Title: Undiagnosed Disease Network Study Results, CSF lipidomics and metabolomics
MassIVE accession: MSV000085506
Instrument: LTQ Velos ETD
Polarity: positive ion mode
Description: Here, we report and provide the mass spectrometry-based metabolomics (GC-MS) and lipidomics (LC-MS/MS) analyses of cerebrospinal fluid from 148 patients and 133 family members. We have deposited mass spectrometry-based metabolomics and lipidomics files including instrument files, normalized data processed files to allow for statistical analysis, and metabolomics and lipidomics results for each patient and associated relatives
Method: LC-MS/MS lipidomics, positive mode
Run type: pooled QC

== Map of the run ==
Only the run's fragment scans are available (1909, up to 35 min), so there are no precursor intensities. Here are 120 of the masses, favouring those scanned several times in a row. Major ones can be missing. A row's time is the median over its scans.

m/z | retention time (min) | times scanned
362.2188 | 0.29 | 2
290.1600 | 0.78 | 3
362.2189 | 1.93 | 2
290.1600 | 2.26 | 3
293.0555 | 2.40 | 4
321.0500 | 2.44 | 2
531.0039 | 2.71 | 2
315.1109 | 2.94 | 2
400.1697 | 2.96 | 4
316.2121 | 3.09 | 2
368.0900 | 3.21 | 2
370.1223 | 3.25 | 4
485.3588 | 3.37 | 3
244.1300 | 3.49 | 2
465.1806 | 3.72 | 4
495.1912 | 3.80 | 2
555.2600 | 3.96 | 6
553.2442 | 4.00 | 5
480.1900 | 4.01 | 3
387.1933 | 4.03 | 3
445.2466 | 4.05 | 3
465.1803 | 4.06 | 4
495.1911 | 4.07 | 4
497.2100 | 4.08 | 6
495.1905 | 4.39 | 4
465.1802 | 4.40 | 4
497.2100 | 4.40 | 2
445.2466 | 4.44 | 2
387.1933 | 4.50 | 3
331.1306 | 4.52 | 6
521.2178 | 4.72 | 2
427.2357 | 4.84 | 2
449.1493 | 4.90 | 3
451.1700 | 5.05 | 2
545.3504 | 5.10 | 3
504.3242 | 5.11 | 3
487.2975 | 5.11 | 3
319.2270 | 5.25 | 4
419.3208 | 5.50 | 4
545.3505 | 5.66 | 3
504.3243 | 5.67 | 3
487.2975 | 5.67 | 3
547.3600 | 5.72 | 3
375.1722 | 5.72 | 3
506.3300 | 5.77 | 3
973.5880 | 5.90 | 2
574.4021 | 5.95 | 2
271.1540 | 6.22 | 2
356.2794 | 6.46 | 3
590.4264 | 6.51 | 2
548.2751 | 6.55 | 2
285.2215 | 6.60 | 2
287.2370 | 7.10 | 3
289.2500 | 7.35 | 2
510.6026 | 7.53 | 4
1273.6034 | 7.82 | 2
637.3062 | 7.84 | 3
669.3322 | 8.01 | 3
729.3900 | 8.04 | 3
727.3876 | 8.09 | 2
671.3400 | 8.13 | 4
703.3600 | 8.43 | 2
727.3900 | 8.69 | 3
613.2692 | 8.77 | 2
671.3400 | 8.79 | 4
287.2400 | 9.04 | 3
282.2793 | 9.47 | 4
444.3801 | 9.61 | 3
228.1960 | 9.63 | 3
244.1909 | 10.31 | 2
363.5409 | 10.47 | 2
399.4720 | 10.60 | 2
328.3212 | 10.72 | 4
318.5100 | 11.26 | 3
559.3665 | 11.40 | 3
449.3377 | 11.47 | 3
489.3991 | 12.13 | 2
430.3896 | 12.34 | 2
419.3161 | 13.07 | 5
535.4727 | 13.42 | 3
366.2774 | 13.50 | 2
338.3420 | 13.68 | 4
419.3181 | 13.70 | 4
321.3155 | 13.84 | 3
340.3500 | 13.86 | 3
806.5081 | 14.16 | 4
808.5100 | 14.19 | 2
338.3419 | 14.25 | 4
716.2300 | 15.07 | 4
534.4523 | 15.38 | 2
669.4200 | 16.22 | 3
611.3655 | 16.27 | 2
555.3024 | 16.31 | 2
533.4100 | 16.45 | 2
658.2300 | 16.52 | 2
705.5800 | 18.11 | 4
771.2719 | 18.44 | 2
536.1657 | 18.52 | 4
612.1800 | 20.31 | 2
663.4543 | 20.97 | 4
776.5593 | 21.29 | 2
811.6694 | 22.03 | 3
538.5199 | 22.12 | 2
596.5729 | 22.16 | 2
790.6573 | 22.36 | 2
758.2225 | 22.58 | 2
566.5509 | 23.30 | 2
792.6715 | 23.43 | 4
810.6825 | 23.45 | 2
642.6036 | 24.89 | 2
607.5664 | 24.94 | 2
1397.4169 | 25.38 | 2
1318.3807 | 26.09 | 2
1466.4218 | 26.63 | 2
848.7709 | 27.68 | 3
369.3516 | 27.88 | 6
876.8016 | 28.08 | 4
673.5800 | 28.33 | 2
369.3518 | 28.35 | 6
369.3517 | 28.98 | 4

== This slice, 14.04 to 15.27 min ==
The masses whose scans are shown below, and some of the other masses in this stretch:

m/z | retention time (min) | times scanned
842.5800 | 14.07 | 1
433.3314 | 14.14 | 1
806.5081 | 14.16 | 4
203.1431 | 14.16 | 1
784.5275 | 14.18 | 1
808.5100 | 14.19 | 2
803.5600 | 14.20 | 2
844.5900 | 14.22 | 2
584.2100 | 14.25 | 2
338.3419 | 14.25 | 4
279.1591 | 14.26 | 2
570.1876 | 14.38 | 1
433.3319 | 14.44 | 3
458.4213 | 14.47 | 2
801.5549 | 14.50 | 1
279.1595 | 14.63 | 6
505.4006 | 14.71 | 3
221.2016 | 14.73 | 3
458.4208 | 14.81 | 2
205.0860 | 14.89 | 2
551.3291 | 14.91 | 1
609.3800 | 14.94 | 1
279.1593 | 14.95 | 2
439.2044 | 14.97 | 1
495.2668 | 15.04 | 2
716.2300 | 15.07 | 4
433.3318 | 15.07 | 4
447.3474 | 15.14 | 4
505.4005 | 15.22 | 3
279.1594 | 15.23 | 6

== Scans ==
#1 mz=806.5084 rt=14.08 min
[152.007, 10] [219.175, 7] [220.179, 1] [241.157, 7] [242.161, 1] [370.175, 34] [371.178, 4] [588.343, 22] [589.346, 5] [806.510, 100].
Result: [M+Na]+ of C48H69N3O6; a weak lead is CC(C)Cc1cc(Cn2c(=O)n(Cc3cc(CC(C)C)c(O)c(C(C)(C)C)c3)c(=O)n(Cc3cc(CC(C)C)c(O)c(C(C)(C)C)c3)c2=O)cc(C(C)(C)C)c1O or something close to it.
Assigned peaks: m/z 152.007 C3H3N3NaO3+ | m/z 219.175 C15H23O+ | m/z 241.157 C15H22NaO+ | m/z 370.175 C18H25N3NaO4+ | m/z 806.510 precursor

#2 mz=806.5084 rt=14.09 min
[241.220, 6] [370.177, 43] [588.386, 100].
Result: C48H69N3NaO6+; most likely C48H69N3O6 as [M+Na]+. No structure assigned. Likely class: Benzene and substituted derivatives. This scan alone may not settle the call.
Assigned peaks: m/z 588.386 C41H50NO2+

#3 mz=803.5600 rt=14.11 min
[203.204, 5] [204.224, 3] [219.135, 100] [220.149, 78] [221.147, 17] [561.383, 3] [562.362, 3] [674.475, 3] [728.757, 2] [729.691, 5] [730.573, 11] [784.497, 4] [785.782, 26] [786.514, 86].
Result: Best ion formula, uncertain: C48H73N4O6+. The selected precursor is its M+2 isotope peak.

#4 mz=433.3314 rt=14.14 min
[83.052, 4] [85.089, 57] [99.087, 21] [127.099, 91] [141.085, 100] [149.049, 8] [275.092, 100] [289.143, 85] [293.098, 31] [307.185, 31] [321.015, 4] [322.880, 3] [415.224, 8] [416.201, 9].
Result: Best ion formula, uncertain: C27H45O4+. This scan alone may not settle the call. Some main peaks are unassigned, so the spectrum may be mixed.

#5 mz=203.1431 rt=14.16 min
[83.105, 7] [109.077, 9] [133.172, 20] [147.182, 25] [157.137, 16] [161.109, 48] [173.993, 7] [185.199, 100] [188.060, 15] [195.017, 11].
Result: Best ion formula, uncertain: C14H19O+. This scan alone may not settle the call.

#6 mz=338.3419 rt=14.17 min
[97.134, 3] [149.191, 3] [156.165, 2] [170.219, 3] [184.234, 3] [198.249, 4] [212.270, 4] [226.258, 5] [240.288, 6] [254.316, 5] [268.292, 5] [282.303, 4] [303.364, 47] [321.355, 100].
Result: Composition C22H44NO+; not identified further. This scan alone may not settle the call. Some main peaks are unassigned, so the spectrum may be mixed.

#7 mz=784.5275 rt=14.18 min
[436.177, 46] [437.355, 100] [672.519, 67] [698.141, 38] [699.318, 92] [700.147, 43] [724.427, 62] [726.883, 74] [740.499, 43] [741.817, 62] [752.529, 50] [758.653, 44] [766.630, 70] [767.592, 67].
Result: Elutes with scan 1, and the two masses fit one molecule, C48H69N3O6, as [M+Na]+ there and [M+H]+ here. That would make the ion C48H70N3O6+.

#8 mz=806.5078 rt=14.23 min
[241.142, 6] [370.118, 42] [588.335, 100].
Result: Best ion formula, uncertain: C48H69N3NaO6+. This scan alone may not settle the call.

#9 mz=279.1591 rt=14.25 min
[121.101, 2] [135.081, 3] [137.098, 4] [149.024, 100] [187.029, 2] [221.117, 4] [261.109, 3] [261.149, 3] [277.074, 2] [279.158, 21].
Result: [M+H]+ of C16H22O4; a weak lead is Dibutyl phthalate, CCCCOC(=O)c1ccccc1C(=O)OCCCC or something close to it. Likely class: Benzene and substituted derivatives.
Assigned peaks: m/z 149.024 C8H5O3+ | m/z 279.158 precursor

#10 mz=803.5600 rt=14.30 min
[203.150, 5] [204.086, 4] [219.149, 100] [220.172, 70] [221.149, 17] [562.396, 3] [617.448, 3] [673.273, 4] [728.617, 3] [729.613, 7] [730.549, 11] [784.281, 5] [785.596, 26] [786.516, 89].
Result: Best ion formula, uncertain: C48H73N4O6+. The selected precursor is its M+2 isotope peak.

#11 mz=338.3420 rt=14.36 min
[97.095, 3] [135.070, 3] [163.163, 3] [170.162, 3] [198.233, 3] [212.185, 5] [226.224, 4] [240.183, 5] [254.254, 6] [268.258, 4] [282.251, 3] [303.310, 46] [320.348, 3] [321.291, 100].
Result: Composition C22H44NO+; not identified further. This scan alone may not settle the call. Some main peaks are unassigned, so the spectrum may be mixed.

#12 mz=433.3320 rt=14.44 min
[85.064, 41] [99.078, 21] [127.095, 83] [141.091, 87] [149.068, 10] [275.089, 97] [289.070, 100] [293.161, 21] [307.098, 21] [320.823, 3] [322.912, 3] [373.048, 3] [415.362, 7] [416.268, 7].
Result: Best ion formula, uncertain: C27H45O4+. This scan alone may not settle the call. Some main peaks are unassigned, so the spectrum may be mixed.

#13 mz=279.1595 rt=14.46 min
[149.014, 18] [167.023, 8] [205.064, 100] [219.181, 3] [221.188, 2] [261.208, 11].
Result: Composition C16H23O4+; not identified further. This scan alone may not settle the call. Some main peaks are unassigned, so the spectrum may be mixed.

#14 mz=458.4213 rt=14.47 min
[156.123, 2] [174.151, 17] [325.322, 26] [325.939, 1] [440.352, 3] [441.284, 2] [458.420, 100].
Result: Composition C27H56NO4+; not identified further. This scan alone may not settle the call.

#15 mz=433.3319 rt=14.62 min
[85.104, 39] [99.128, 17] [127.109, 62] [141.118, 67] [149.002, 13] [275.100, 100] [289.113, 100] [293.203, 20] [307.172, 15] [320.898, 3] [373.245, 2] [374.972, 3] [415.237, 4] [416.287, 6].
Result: Composition C27H45O4+; not identified further. This scan alone may not settle the call. Some main peaks are unassigned, so the spectrum may be mixed.

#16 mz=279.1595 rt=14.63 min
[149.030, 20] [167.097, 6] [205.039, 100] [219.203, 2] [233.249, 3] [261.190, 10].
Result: Composition C16H23O4+; not identified further. This scan alone may not settle the call. Some main peaks are unassigned, so the spectrum may be mixed.

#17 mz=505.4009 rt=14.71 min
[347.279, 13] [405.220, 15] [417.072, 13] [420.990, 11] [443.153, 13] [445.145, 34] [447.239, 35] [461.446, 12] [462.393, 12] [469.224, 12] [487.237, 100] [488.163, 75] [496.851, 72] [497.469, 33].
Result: Best ion formula, uncertain: C30H53N2O4+. This scan alone may not settle the call. Some main peaks are unassigned, so the spectrum may be mixed.

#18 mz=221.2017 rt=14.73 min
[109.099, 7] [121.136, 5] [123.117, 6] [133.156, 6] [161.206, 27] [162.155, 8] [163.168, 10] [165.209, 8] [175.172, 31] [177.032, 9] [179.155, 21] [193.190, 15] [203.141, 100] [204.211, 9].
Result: Mass differences fit C3H6 to 179.155. Low-mass fragments fit 123.117 C9H15+.

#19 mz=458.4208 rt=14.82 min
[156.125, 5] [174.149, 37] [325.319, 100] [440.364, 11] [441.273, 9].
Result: Composition C27H56NO4+; not identified further. This scan alone may not settle the call.

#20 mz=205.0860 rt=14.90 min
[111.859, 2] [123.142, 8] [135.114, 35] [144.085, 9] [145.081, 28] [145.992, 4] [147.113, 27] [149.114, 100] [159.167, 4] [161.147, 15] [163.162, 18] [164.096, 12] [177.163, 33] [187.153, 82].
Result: Best ion formula, uncertain: C12H13O3+. This scan alone may not settle the call. Some main peaks are unassigned, so the spectrum may be mixed.

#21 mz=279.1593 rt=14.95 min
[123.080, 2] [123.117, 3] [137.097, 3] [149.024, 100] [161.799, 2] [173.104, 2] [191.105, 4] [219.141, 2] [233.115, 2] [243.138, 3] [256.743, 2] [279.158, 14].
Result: [M+H]+ of C16H22O4; a weak lead is Dibutyl phthalate, CCCCOC(=O)c1ccccc1C(=O)OCCCC or something close to it. Likely class: Benzene and substituted derivatives.
Assigned peaks: m/z 149.024 C8H5O3+ | m/z 279.158 precursor

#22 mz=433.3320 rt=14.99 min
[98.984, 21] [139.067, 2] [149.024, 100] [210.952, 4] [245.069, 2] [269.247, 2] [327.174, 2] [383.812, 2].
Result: Best ion formula, uncertain: C27H45O4+.
Assigned peaks: m/z 149.024 C8H5O3+
Chance of each structure for C27H44O4 [M+H]+: 2-O-decyl 1-O-nonyl benzene-1,2-dicarboxylate, CCCCCCCCCCOC(=O)c1ccccc1C(=O)OCCCCCCCCC: 0.16 | none of these: 0.84

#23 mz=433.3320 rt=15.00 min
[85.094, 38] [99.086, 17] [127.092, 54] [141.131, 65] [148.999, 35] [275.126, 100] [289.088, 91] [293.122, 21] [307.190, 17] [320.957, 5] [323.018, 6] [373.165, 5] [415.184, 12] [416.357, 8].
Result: Best ion formula, uncertain: C27H45O4+. This scan alone may not settle the call. Some main peaks are unassigned, so the spectrum may be mixed.

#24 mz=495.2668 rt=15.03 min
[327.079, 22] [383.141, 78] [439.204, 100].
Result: [M+H]+ of C30H39O4P; best candidate, uncertain: tris(4-tert-butylphenyl) phosphate, CC(C)(C)c1ccc(OP(=O)(Oc2ccc(C(C)(C)C)cc2)Oc2ccc(C(C)(C)C)cc2)cc1. Likely class: Organic phosphoric acids and derivatives.
Assigned peaks: m/z 327.079 C18H16O4P+ | m/z 383.141 C22H24O4P+ | m/z 439.204 C26H32O4P+
Chance of each structure for C30H39O4P [M+H]+: tris(4-tert-butylphenyl) phosphate, CC(C)(C)c1ccc(OP(=O)(Oc2ccc(C(C)(C)C)cc2)Oc2ccc(C(C)(C)C)cc2)cc1: 0.53 | Tris(tert-butylphenyl) phosphate, CC(C)(C)c1ccccc1OP(=O)(Oc1ccccc1C(C)(C)C)Oc1ccccc1C(C)(C)C: 0.09 | tris[4-(2-methylpropyl)phenyl] phosphate, CC(C)Cc1ccc(OP(=O)(Oc2ccc(CC(C)C)cc2)Oc2ccc(CC(C)C)cc2)cc1: 0.06 | none of these: 0.32

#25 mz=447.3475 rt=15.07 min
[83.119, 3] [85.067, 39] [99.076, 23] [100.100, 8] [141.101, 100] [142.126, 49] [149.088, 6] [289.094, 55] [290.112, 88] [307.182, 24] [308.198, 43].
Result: Best ion formula, uncertain: C28H47O4+. This scan alone may not settle the call. Some main peaks are unassigned, so the spectrum may be mixed.

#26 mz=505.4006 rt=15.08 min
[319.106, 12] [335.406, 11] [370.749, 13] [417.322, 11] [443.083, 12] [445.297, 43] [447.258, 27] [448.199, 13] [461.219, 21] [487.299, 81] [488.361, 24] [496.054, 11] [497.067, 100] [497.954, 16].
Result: Best ion formula, uncertain: C30H53N2O4+. This scan alone may not settle the call. Some main peaks are unassigned, so the spectrum may be mixed.

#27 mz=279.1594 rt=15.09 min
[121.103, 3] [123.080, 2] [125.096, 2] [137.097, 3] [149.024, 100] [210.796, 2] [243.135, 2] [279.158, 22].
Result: [M+H]+ of C16H22O4; a weak lead is Dibutyl phthalate, CCCCOC(=O)c1ccccc1C(=O)OCCCC or something close to it. Likely class: Benzene and substituted derivatives.
Assigned peaks: m/z 149.024 C8H5O3+ | m/z 279.158 precursor

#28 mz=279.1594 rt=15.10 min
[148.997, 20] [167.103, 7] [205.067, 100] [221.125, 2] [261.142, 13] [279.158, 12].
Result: Composition C16H23O4+; not identified further. This scan alone may not settle the call. Some main peaks are unassigned, so the spectrum may be mixed.

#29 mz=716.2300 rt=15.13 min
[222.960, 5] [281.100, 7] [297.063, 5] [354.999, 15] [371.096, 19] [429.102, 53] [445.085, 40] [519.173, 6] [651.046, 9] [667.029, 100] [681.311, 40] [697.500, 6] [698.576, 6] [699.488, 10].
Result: Likely siloxane background ion. This scan alone may not settle the call.

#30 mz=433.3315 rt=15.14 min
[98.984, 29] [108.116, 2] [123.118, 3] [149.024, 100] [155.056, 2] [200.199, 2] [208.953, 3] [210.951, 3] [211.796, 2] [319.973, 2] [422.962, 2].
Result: Best ion formula, uncertain: C27H45O4+.
Assigned peaks: m/z 149.024 C8H5O3+
Chance of each structure for C27H44O4 [M+H]+: 2-O-decyl 1-O-nonyl benzene-1,2-dicarboxylate, CCCCCCCCCCOC(=O)c1ccccc1C(=O)OCCCCCCCCC: 0.16 | none of these: 0.84

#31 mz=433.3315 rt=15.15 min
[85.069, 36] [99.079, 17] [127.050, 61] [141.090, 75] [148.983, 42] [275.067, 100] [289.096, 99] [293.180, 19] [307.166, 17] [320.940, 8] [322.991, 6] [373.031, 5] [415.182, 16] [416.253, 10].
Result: Best ion formula, uncertain: C27H45O4+. This scan alone may not settle the call. Some main peaks are unassigned, so the spectrum may be mixed.

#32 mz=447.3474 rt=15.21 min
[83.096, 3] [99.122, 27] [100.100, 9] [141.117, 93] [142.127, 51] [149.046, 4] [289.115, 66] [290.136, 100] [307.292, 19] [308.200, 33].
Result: Composition C28H47O4+; not identified further. This scan alone may not settle the call. Some main peaks are unassigned, so the spectrum may be mixed.

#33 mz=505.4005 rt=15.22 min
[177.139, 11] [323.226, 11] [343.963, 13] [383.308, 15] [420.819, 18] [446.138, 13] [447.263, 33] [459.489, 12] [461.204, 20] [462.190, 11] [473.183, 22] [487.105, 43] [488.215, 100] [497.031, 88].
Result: Best ion formula, uncertain: C30H53N2O4+. This scan alone may not settle the call. Some main peaks are unassigned, so the spectrum may be mixed.

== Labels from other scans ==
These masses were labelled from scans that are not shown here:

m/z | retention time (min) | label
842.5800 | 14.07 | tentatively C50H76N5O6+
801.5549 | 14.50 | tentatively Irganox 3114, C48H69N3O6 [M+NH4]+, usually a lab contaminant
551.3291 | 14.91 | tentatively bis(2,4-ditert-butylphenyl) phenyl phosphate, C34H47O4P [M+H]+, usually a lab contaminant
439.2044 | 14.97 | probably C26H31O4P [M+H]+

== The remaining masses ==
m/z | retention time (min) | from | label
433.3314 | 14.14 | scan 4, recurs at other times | tentatively C27H45O4+ (the spectrum may be mixed) (perhaps background, or a peak's tail)
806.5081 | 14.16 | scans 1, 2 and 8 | tentatively CC(C)Cc1cc(Cn2c(=O)n(Cc3cc(CC(C)C)c(O)c(C(C)(C)C)c3)c(=O)n(Cc3cc(CC(C)C)c(O)c(C(C)(C)C)c3)c2=O)cc(C(C)(C)C)c1O or an isomer, C48H69N3O6 [M+Na]+, usually a lab contaminant
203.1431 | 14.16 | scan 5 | tentatively C14H19O+
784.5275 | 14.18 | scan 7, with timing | probably [M+H]+ of the molecule that gives 806.5081 (C48H69N3O6), usually a lab contaminant
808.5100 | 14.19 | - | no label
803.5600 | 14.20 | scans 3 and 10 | perhaps an isotope peak of C48H73N4O6+
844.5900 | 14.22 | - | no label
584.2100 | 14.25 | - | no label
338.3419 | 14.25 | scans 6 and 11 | probably C22H44NO+ (the spectrum may be mixed)
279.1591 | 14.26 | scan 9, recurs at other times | tentatively Dibutyl phthalate or an isomer, C16H22O4 [M+H]+, usually a lab contaminant (perhaps background, or a peak's tail)
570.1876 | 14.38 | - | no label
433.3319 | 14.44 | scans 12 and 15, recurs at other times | tentatively C27H45O4+ (the spectrum may be mixed) (perhaps background, or a peak's tail)
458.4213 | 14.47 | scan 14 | probably C27H56NO4+
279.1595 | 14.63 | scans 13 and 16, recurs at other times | probably C16H23O4+ (the spectrum may be mixed) (perhaps background, or a peak's tail)
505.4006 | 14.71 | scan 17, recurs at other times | tentatively C30H53N2O4+ (the spectrum may be mixed) (perhaps background, or a peak's tail)
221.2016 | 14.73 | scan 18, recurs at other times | no label (perhaps background, or a peak's tail)
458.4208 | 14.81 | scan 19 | probably C27H56NO4+
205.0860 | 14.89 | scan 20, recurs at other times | tentatively C12H13O3+ (the spectrum may be mixed) (perhaps background, or a peak's tail)
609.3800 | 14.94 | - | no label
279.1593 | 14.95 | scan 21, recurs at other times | tentatively Dibutyl phthalate or an isomer, C16H22O4 [M+H]+, usually a lab contaminant (perhaps background, or a peak's tail)
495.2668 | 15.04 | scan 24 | tentatively tris(4-tert-butylphenyl) phosphate, C30H39O4P [M+H]+, usually a lab contaminant
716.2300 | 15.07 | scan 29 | probably a siloxane background ion
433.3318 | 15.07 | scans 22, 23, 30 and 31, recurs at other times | tentatively C27H45O4+ (perhaps background, or a peak's tail)
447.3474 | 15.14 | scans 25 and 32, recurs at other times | tentatively C28H47O4+ (the spectrum may be mixed) (perhaps background, or a peak's tail)
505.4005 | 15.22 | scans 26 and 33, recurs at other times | tentatively C30H53N2O4+ (the spectrum may be mixed) (perhaps background, or a peak's tail)
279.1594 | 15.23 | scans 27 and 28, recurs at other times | tentatively Dibutyl phthalate or an isomer, C16H22O4 [M+H]+, usually a lab contaminant (perhaps background, or a peak's tail)

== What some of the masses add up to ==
- At 14.16 min, 2 masses probably come from one molecule, tentatively CC(C)Cc1cc(Cn2c(=O)n(Cc3cc(CC(C)C)c(O)c(C(C)(C)C)c3)c(=O)n(Cc3cc(CC(C)C)c(O)c(C(C)(C)C)c3)c2=O)cc(C(C)(C)C)c1O or an isomer (C48H69N3O6), usually a lab contaminant: 806.5081 [M+Na]+ and 784.5275 [M+H]+.